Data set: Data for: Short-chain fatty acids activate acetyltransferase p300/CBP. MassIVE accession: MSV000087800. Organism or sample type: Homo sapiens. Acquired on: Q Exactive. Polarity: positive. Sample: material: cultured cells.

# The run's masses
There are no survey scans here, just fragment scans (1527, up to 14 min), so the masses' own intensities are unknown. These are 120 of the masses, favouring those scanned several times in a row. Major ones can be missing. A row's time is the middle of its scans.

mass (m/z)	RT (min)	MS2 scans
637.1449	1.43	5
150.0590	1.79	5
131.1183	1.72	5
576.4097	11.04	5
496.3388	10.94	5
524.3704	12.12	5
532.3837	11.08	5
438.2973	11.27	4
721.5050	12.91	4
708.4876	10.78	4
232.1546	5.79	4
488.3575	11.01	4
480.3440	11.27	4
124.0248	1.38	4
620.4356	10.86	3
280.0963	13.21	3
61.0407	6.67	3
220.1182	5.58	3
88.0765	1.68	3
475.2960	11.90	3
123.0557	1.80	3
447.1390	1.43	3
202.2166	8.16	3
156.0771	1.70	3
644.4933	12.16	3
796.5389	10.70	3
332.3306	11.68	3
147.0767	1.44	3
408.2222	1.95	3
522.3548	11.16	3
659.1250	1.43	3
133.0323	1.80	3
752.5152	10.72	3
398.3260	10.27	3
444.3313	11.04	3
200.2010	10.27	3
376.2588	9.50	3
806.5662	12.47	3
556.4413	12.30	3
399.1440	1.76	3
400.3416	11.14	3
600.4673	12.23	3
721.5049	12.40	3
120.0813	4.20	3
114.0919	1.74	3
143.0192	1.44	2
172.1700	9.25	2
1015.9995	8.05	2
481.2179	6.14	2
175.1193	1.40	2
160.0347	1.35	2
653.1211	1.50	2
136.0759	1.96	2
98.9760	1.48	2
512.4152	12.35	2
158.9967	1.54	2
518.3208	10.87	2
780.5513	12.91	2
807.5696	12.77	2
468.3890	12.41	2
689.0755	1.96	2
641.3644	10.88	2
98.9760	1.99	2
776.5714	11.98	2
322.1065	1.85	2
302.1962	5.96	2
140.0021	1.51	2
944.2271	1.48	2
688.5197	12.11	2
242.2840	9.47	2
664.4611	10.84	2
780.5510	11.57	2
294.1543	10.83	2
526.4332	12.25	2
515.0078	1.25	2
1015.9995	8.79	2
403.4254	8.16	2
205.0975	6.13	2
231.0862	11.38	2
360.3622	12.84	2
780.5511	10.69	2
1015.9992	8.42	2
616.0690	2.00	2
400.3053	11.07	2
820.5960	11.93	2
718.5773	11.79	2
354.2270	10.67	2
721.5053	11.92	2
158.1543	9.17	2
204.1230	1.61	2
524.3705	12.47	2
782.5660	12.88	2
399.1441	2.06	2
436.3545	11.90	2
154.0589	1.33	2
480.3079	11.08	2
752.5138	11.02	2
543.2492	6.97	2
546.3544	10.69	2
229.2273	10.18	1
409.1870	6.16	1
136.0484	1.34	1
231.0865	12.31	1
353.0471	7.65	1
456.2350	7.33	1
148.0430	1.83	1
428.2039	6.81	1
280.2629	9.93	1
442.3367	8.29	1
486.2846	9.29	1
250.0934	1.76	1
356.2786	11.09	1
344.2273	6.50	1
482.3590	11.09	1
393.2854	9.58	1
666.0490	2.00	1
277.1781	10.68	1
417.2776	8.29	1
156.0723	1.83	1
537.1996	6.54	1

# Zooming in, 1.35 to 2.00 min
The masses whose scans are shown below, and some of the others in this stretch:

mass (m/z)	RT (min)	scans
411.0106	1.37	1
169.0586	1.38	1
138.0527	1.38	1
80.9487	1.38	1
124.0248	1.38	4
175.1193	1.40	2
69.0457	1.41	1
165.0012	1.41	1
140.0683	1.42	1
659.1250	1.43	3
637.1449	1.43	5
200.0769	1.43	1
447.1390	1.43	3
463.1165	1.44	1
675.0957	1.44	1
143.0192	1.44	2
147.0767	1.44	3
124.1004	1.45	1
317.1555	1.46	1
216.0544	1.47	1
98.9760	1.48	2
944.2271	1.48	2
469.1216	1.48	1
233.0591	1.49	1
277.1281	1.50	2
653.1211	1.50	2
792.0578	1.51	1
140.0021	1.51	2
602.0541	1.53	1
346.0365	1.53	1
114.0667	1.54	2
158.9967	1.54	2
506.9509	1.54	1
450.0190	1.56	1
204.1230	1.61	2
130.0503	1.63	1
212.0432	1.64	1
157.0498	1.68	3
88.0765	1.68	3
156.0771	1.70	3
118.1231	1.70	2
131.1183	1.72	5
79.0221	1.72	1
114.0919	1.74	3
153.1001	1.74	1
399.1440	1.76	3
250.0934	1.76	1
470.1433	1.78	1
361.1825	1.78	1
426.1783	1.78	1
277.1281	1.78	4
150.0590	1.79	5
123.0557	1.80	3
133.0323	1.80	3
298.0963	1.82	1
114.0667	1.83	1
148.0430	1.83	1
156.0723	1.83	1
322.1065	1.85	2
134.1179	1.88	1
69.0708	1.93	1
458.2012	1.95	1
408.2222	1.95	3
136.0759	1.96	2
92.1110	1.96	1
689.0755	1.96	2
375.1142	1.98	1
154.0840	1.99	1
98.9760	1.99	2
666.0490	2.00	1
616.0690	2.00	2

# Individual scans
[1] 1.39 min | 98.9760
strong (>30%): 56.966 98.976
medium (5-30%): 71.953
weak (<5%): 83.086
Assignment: Likely inorganic or metal-containing ion. (p = 0.80)

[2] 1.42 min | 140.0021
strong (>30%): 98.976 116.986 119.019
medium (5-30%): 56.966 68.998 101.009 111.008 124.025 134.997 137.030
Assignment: Likely inorganic or metal-containing ion. This scan alone may not settle the call. (p = 0.75)

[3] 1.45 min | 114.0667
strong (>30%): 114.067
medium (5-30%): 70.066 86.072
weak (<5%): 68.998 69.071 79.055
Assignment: The ion is C4H8N3O+.

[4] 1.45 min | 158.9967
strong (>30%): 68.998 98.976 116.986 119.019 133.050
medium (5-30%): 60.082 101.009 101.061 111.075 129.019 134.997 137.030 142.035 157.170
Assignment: Mass differences fit C2H2O to 116.986, C2H4O2 to 98.976.

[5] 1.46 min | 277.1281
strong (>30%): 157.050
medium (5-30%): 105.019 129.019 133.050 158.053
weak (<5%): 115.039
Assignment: Level 2: Triethyl citrate | C12H20O7 | [M+H]+ | CCOC(=O)CC(O)(CC(=O)OCC)C(=O)OCC. Class: Organic acids and derivatives / Carboxylic acids and derivatives.
Peak assignments: 105.019 C3H5O4+ (loss of C9H16O3); 115.039 C5H7O3+ (loss of C7H14O4); 129.019 C5H5O4+ (loss of C7H16O3); 133.050 C5H9O4+ (loss of C7H12O3); 157.050 C7H9O4+ (loss of C5H12O3)

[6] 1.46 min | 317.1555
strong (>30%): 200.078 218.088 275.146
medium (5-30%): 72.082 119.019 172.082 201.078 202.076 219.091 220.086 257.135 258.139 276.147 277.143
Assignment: Mass differences fit C2H2O to 275.146, C2H4O2 to 257.135. By mass alone: 72.082 C4H10N+.

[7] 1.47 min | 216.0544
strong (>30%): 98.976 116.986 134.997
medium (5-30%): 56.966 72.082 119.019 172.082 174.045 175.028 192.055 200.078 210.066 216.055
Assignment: Reads as calcium adduct ion (CaC7H14NO4+). (p = 0.66)

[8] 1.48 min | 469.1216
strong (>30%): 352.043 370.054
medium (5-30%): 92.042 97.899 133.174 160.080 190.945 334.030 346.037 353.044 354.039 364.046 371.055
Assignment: Formula candidates: C21H22N2NaO9+ 0.15.

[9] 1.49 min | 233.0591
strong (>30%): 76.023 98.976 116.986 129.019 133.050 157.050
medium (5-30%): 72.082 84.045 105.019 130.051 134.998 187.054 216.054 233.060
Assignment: Tentative composition C8H13N2O4S+. (p = 0.88). Likely class: Carboxylic acids and derivatives.
Peak assignments: 72.082 C4H10N+ (loss of C4H3NO4S); 76.023 C2H6NS+ (loss of C6H7NO4); 84.045 C4H6NO+ (loss of C4H7NO3S); 98.976 H3O4S+ (loss of C8H10N2); 105.019 C3H5O4+ (loss of C5H8N2S); 129.019 C5H5O4+ (loss of C3H8N2S); 130.051 C5H8NO3+ (loss of C3H5NOS); 133.050 C5H9O4+ (loss of C3H4N2S); 157.050 C7H9O4+ (loss of CH4N2S); 187.054 C7H11N2O2S+ (loss of CH2O2); 233.060 C8H13N2O4S+ precursor

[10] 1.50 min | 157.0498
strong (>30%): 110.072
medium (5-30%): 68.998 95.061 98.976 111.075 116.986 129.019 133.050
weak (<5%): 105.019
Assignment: Tentative composition C7H9O4+. Possibly formed in the source. Some main peaks are unassigned, so the spectrum may be mixed.

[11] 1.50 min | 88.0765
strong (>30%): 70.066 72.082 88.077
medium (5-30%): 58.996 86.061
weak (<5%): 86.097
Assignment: Likely formula C4H9NO ([M+H]+, ion C4H10NO+).

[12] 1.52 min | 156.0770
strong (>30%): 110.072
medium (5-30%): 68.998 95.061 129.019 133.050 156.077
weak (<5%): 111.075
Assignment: Likely histidine, NC(Cc1c[nH]cn1)C(=O)O (C6H9N3O2, [M+H]+). (p = 0.85).
Peak assignments: 68.998 C3HO2+ (loss of C3H9N3); 95.061 C5H7N2+ (loss of CH3NO2); 110.072 C5H8N3+ histidine immonium; 156.077 C6H10N3O2+ precursor
Chance of each structure for C6H9N3O2 [M+H]+: histidine, NC(Cc1c[nH]cn1)C(=O)O: 0.85; [2-amino-2-(1H-imidazol-5-yl)ethyl] formate, NC(COC=O)c1cnc[nH]1: 0.04; other: 0.11

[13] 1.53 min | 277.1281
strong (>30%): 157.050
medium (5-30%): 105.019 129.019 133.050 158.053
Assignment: Putatively Triethyl citrate (C12H20O7, [M+H]+): CCOC(=O)CC(O)(CC(=O)OCC)C(=O)OCC.
Peak assignments: 105.019 C3H5O4+ (loss of C9H16O3); 129.019 C5H5O4+ (loss of C7H16O3); 133.050 C5H9O4+ (loss of C7H12O3); 157.050 C7H9O4+ (loss of C5H12O3)

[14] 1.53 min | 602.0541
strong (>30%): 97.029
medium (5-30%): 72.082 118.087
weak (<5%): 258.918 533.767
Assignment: By mass alone: 118.087 C5H12NO2+, 97.029 C5H5O2+, 72.082 C4H10N+.

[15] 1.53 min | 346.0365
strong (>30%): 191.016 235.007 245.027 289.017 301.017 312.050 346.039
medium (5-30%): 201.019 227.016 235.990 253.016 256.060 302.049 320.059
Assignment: Mass differences fit H2S to 312.050, CO2 to 302.049, CH3NO to 301.017.

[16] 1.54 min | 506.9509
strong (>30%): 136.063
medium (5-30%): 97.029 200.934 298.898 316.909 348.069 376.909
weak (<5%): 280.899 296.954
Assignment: Likely metal adduct ion. (p = 0.57)

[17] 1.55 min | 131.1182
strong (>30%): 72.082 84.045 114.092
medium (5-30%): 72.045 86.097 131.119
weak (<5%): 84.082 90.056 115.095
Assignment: N-acetylputrescine, C6H14N2O, [M+H]+, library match (level 2). SMILES CC(=O)NCCCCN.
Peak assignments: 72.045 C3H6NO+ (loss of C3H9N); 72.082 C4H10N+ from *CCCCN; 84.082 C5H10N+ (loss of CH5NO); 86.097 C5H12N+ (loss of CH3NO); 114.092 C6H12NO+ (loss of NH3); 131.119 C6H15N2O+ precursor

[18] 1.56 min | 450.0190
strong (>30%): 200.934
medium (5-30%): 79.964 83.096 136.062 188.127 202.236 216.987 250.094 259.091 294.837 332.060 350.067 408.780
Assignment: Tentatively Adenosine 5'-diphosphate, Nc1ncnc2c1ncn2C1OC(COP(=O)(O)OP(=O)(O)O)C(O)C1O or a related isomer (C10H15N5O10P2, [M+Na]+). (p = 0.58).
Peak assignments: 136.062 C5H6N5+; 250.094 C8H13N5NaO3+ (loss of C2H2O7P2)
Chance of each structure for C10H15N5O10P2 [M+Na]+: Adenosine 5'-diphosphate, Nc1ncnc2c1ncn2C1OC(COP(=O)(O)OP(=O)(O)O)C(O)C1O: 0.42; CC1OC(OP(=O)(O)OP(=O)(O)O)(n2cnc3c(N)ncnc32)C(O)C1O: 0.05; other: 0.53

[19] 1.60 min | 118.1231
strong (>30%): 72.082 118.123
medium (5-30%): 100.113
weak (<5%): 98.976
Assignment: C6H15NO, seen as [M+H]+; assigned to N,N-Diethylethanolamine, CCN(CC)CCO. (p = 0.94). Likely class: Organonitrogen compounds.
Peak assignments: 72.082 C4H10N+ (loss of C2H6O); 100.113 C6H14N+ (loss of H2O); 118.123 C6H16NO+ precursor
Chance of each structure for C6H15NO [M+H]+: N,N-Diethylethanolamine, CCN(CC)CCO: 0.94; other: 0.06

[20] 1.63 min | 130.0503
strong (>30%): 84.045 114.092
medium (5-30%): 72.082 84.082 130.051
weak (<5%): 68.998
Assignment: Tentative composition C5H8NO3+. (p = 0.84).
Peak assignments: 68.998 C3HO2+ (loss of C2H7NO); 84.045 C4H6NO+ (loss of CH2O2); 130.051 C5H8NO3+ precursor

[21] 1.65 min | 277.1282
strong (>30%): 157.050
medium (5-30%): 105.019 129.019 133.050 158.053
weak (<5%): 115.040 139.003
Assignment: Neutral formula C12H20O7 ([M+H]+); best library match Triethyl citrate, SMILES O(CC)C(=O)CC(O)(CC(=O)OCC)C(=O)OCC. Isomers are not excluded.
Peak assignments: 105.019 C3H5O4+ (loss of C9H16O3); 115.040 C5H7O3+ (loss of C7H14O4); 129.019 C5H5O4+ (loss of C7H16O3); 133.050 C5H9O4+ (loss of C7H12O3); 157.050 C7H9O4+ (loss of C5H12O3)

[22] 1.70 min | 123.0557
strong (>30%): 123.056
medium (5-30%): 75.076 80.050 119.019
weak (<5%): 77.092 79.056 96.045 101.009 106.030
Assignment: The ion is C6H7N2O+.

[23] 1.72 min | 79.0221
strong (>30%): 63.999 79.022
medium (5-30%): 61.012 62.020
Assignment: Tentative composition C2H7OS+. (p = 0.90).
Peak assignments: 61.012 C2H5S+ (loss of H2O); 79.022 C2H7OS+ precursor
Chance of each structure for C2H6OS [M+H]+: Dimethyl sulfoxide, C[S+](C)[O-]: 0.41; 2-Mercaptoethanol, OCCS: 0.04; other: 0.55

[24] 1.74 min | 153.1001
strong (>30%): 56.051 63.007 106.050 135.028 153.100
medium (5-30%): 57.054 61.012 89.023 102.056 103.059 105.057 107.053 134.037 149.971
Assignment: Comes out with scan 17, and the two masses fit one molecule, C6H14N2O, as [M+H]+ there and [M+Na]+ here. That would make the ion C6H14N2NaO+.

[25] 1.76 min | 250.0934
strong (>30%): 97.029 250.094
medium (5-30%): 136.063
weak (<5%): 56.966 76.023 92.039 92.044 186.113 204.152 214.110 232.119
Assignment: Tentative composition C10H12N5O3+. (p = 0.88). Likely class: Purine nucleosides. Possibly formed in the source.
Peak assignments: 97.029 C5H5O2+ (loss of C5H7N5O); 136.063 C5H6N5+ (loss of C5H6O3); 250.094 C10H12N5O3+ precursor

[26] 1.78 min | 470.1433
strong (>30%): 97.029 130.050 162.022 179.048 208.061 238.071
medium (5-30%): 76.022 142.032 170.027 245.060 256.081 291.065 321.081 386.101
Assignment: Likely formula C16H27N3O11S ([M+H]+, ion C16H28N3O11S+). (p = 0.88).
Peak assignments: 76.022 C2H6NS+; 97.029 C5H5O2+; 130.050 C5H8NO3+; 142.032 C6H8NOS+; 162.022 C5H8NO3S+; 170.027 C7H8NO2S+; 208.061 C10H10NO4+; 238.071 C11H12NO5+; 245.060 C9H13N2O4S+
Chance of each structure for C16H27N3O11S [M+H]+: O=C(O)CNC(=O)C(CS)NC(=O)CCC(NCC(=O)C(O)C(O)C(O)CO)C(=O)O (in silico): 0.07; O=CC(NC(CCC(=O)NC(CS)C(=O)NCC(=O)O)C(=O)O)C(O)C(O)C(O)CO (in silico): 0.06; other: 0.87

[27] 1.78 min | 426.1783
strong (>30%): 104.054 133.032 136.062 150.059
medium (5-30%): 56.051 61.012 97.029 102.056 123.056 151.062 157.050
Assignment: By mass alone: 102.056 C4H8NO2+, 97.029 C5H5O2+, 56.051 C3H6N+.

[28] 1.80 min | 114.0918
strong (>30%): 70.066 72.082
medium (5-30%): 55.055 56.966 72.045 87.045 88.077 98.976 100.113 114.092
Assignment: This mass peaks at the same time as that of scan 17, and together they fit one molecule, C6H14N2O, as [M+H]+ there and [M+H-NH3]+ here. The ion is then C6H12NO+.
Peak assignments: 55.055 C4H7+ (loss of C2H5NO); 70.066 C4H8N+ (loss of C2H4O); 72.045 C3H6NO+ (loss of C3H6); 72.082 C4H10N+ (loss of C2H2O); 88.077 C4H10NO+ (loss of C2H2); 114.092 C6H12NO+ precursor

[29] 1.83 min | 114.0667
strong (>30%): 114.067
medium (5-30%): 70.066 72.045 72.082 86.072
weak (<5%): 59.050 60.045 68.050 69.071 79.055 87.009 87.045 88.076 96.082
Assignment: The ion is C4H8N3O+.

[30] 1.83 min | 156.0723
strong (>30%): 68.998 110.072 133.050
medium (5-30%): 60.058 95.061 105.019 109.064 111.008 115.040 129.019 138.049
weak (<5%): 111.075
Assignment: By mass alone: 95.061 C5H7N2+.

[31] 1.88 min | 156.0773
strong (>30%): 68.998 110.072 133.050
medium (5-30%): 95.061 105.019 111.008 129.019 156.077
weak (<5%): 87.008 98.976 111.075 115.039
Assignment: Likely histidine, NC(Cc1c[nH]cn1)C(=O)O (C6H9N3O2, [M+H]+). (p = 0.85). Likely class: Carboxylic acids and derivatives.
Peak assignments: 68.998 C3HO2+ (loss of C3H9N3); 95.061 C5H7N2+ (loss of CH3NO2); 110.072 C5H8N3+ histidine immonium; 156.077 C6H10N3O2+ precursor
Chance of each structure for C6H9N3O2 [M+H]+: histidine, NC(Cc1c[nH]cn1)C(=O)O: 0.85; [2-amino-2-(1H-imidazol-5-yl)ethyl] formate, NC(COC=O)c1cnc[nH]1: 0.04; other: 0.11

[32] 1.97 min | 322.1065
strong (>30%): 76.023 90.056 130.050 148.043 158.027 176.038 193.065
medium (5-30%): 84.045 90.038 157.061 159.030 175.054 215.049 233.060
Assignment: [M+H]+ of C11H19N3O6S; best candidate, uncertain: homoglutathione, NC(CCC(=O)NC(CS)C(=O)NCCC(=O)O)C(=O)O. (p = 0.51).
Peak assignments: 76.023 C2H6NS+; 84.045 C4H6NO+; 90.038 C3H8NS+; 90.056 C3H8NO2+; 130.050 C5H8NO3+ (loss of C6H12N2O3S); 148.043 C5H10NO2S+ (loss of C6H10N2O4); 157.061 C6H9N2O3+ (loss of C5H11NO3S); 158.027 C6H8NO2S+ (loss of C5H12N2O4); 175.054 C6H11N2O2S+ (loss of C5H9NO4); 176.038 C6H10NO3S+ (loss of C5H10N2O3); 193.065 C6H13N2O3S+ (loss of C5H7NO3); 215.049 C8H11N2O3S+ (loss of C3H9NO3); 233.060 C8H13N2O4S+ (loss of C3H7NO2)
Chance of each structure for C11H19N3O6S [M+H]+: homoglutathione, NC(CCC(=O)NC(CS)C(=O)NCCC(=O)O)C(=O)O: 0.51; other: 0.49

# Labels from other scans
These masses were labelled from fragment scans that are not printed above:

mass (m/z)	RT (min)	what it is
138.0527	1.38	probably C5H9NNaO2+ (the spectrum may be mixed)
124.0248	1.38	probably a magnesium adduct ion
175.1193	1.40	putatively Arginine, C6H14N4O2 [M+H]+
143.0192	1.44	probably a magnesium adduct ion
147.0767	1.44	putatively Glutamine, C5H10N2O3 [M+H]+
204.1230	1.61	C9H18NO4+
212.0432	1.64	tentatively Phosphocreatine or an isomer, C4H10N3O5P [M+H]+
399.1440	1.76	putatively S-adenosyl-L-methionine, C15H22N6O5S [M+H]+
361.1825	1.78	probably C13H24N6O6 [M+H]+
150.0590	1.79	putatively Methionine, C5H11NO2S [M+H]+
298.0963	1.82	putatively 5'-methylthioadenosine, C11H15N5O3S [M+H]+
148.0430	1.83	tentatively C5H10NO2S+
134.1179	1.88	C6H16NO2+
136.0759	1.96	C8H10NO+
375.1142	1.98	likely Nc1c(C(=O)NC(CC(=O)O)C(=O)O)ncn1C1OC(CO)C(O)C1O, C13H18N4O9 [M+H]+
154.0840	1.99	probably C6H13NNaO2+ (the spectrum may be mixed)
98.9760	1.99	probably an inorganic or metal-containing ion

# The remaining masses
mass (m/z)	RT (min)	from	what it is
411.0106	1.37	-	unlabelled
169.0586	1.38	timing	probably [M+Na]+ of the molecule that gives 147.0767 (putatively Glutamine)
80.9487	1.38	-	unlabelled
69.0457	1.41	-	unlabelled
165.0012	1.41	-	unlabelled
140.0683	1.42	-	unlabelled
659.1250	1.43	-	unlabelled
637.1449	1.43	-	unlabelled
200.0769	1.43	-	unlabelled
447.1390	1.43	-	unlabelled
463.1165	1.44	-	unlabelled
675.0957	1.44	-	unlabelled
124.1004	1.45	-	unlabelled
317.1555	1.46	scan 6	unlabelled
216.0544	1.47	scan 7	probably a calcium adduct ion
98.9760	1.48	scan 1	probably an inorganic or metal-containing ion
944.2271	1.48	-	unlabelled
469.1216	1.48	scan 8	unlabelled
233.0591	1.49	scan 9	tentatively C8H13N2O4S+
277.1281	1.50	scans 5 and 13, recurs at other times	putatively Triethyl citrate, C12H20O7 [M+H]+, usually a lab contaminant (perhaps background, or a peak's tail)
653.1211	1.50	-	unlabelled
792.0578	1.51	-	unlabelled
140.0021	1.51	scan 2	probably an inorganic or metal-containing ion
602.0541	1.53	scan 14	unlabelled
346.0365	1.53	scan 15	unlabelled
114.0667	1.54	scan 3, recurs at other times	probably C4H8N3O+ (perhaps background, or a peak's tail)
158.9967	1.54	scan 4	unlabelled
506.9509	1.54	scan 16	probably a metal adduct ion
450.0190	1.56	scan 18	tentatively Adenosine 5'-diphosphate or an isomer, C10H15N5O10P2 [M+Na]+
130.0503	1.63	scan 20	tentatively C5H8NO3+
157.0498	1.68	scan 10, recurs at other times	tentatively C7H9O4+ (the spectrum may be mixed) (perhaps background, or a peak's tail)
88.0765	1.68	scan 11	probably C4H9NO [M+H]+
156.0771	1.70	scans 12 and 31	likely histidine, C6H9N3O2 [M+H]+
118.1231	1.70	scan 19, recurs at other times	N,N-Diethylethanolamine, C6H15NO [M+H]+, usually a lab contaminant (perhaps background, or a peak's tail)
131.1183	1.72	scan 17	putatively N-acetylputrescine, C6H14N2O [M+H]+
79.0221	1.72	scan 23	tentatively C2H7OS+
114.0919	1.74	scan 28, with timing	probably [M+H-NH3]+ of the molecule that gives 131.1183 (putatively N-acetylputrescine)
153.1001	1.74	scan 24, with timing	probably [M+Na]+ of the molecule that gives 131.1183 (putatively N-acetylputrescine)
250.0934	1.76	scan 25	tentatively C10H12N5O3+
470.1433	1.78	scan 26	probably C16H27N3O11S [M+H]+
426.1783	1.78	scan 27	unlabelled
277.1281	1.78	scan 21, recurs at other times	putatively Triethyl citrate, C12H20O7 [M+H]+, usually a lab contaminant (perhaps background, or a peak's tail)
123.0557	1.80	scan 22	probably C6H7N2O+
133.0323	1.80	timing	probably [M+H-NH3]+ of the molecule that gives 150.0590 (putatively Methionine)
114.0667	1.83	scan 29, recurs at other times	probably C4H8N3O+ (perhaps background, or a peak's tail)
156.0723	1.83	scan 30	unlabelled
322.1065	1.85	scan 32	tentatively homoglutathione, C11H19N3O6S [M+H]+
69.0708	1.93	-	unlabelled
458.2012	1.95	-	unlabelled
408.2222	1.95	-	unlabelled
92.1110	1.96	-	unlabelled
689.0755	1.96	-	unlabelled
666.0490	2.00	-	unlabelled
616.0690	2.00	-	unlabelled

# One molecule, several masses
- At 1.44 min, 2 masses probably come from one molecule, putatively Glutamine (C5H10N2O3): 147.0767 [M+H]+ and 169.0586 [M+Na]+.
- At 1.72 min, 3 masses probably come from one molecule, putatively N-acetylputrescine (C6H14N2O): 131.1183 [M+H]+, 153.1001 [M+Na]+ and 114.0919 [M+H-NH3]+.
- At 1.79 min, 2 masses probably come from one molecule, putatively Methionine (C5H11NO2S): 150.0590 [M+H]+ and 133.0323 [M+H-NH3]+.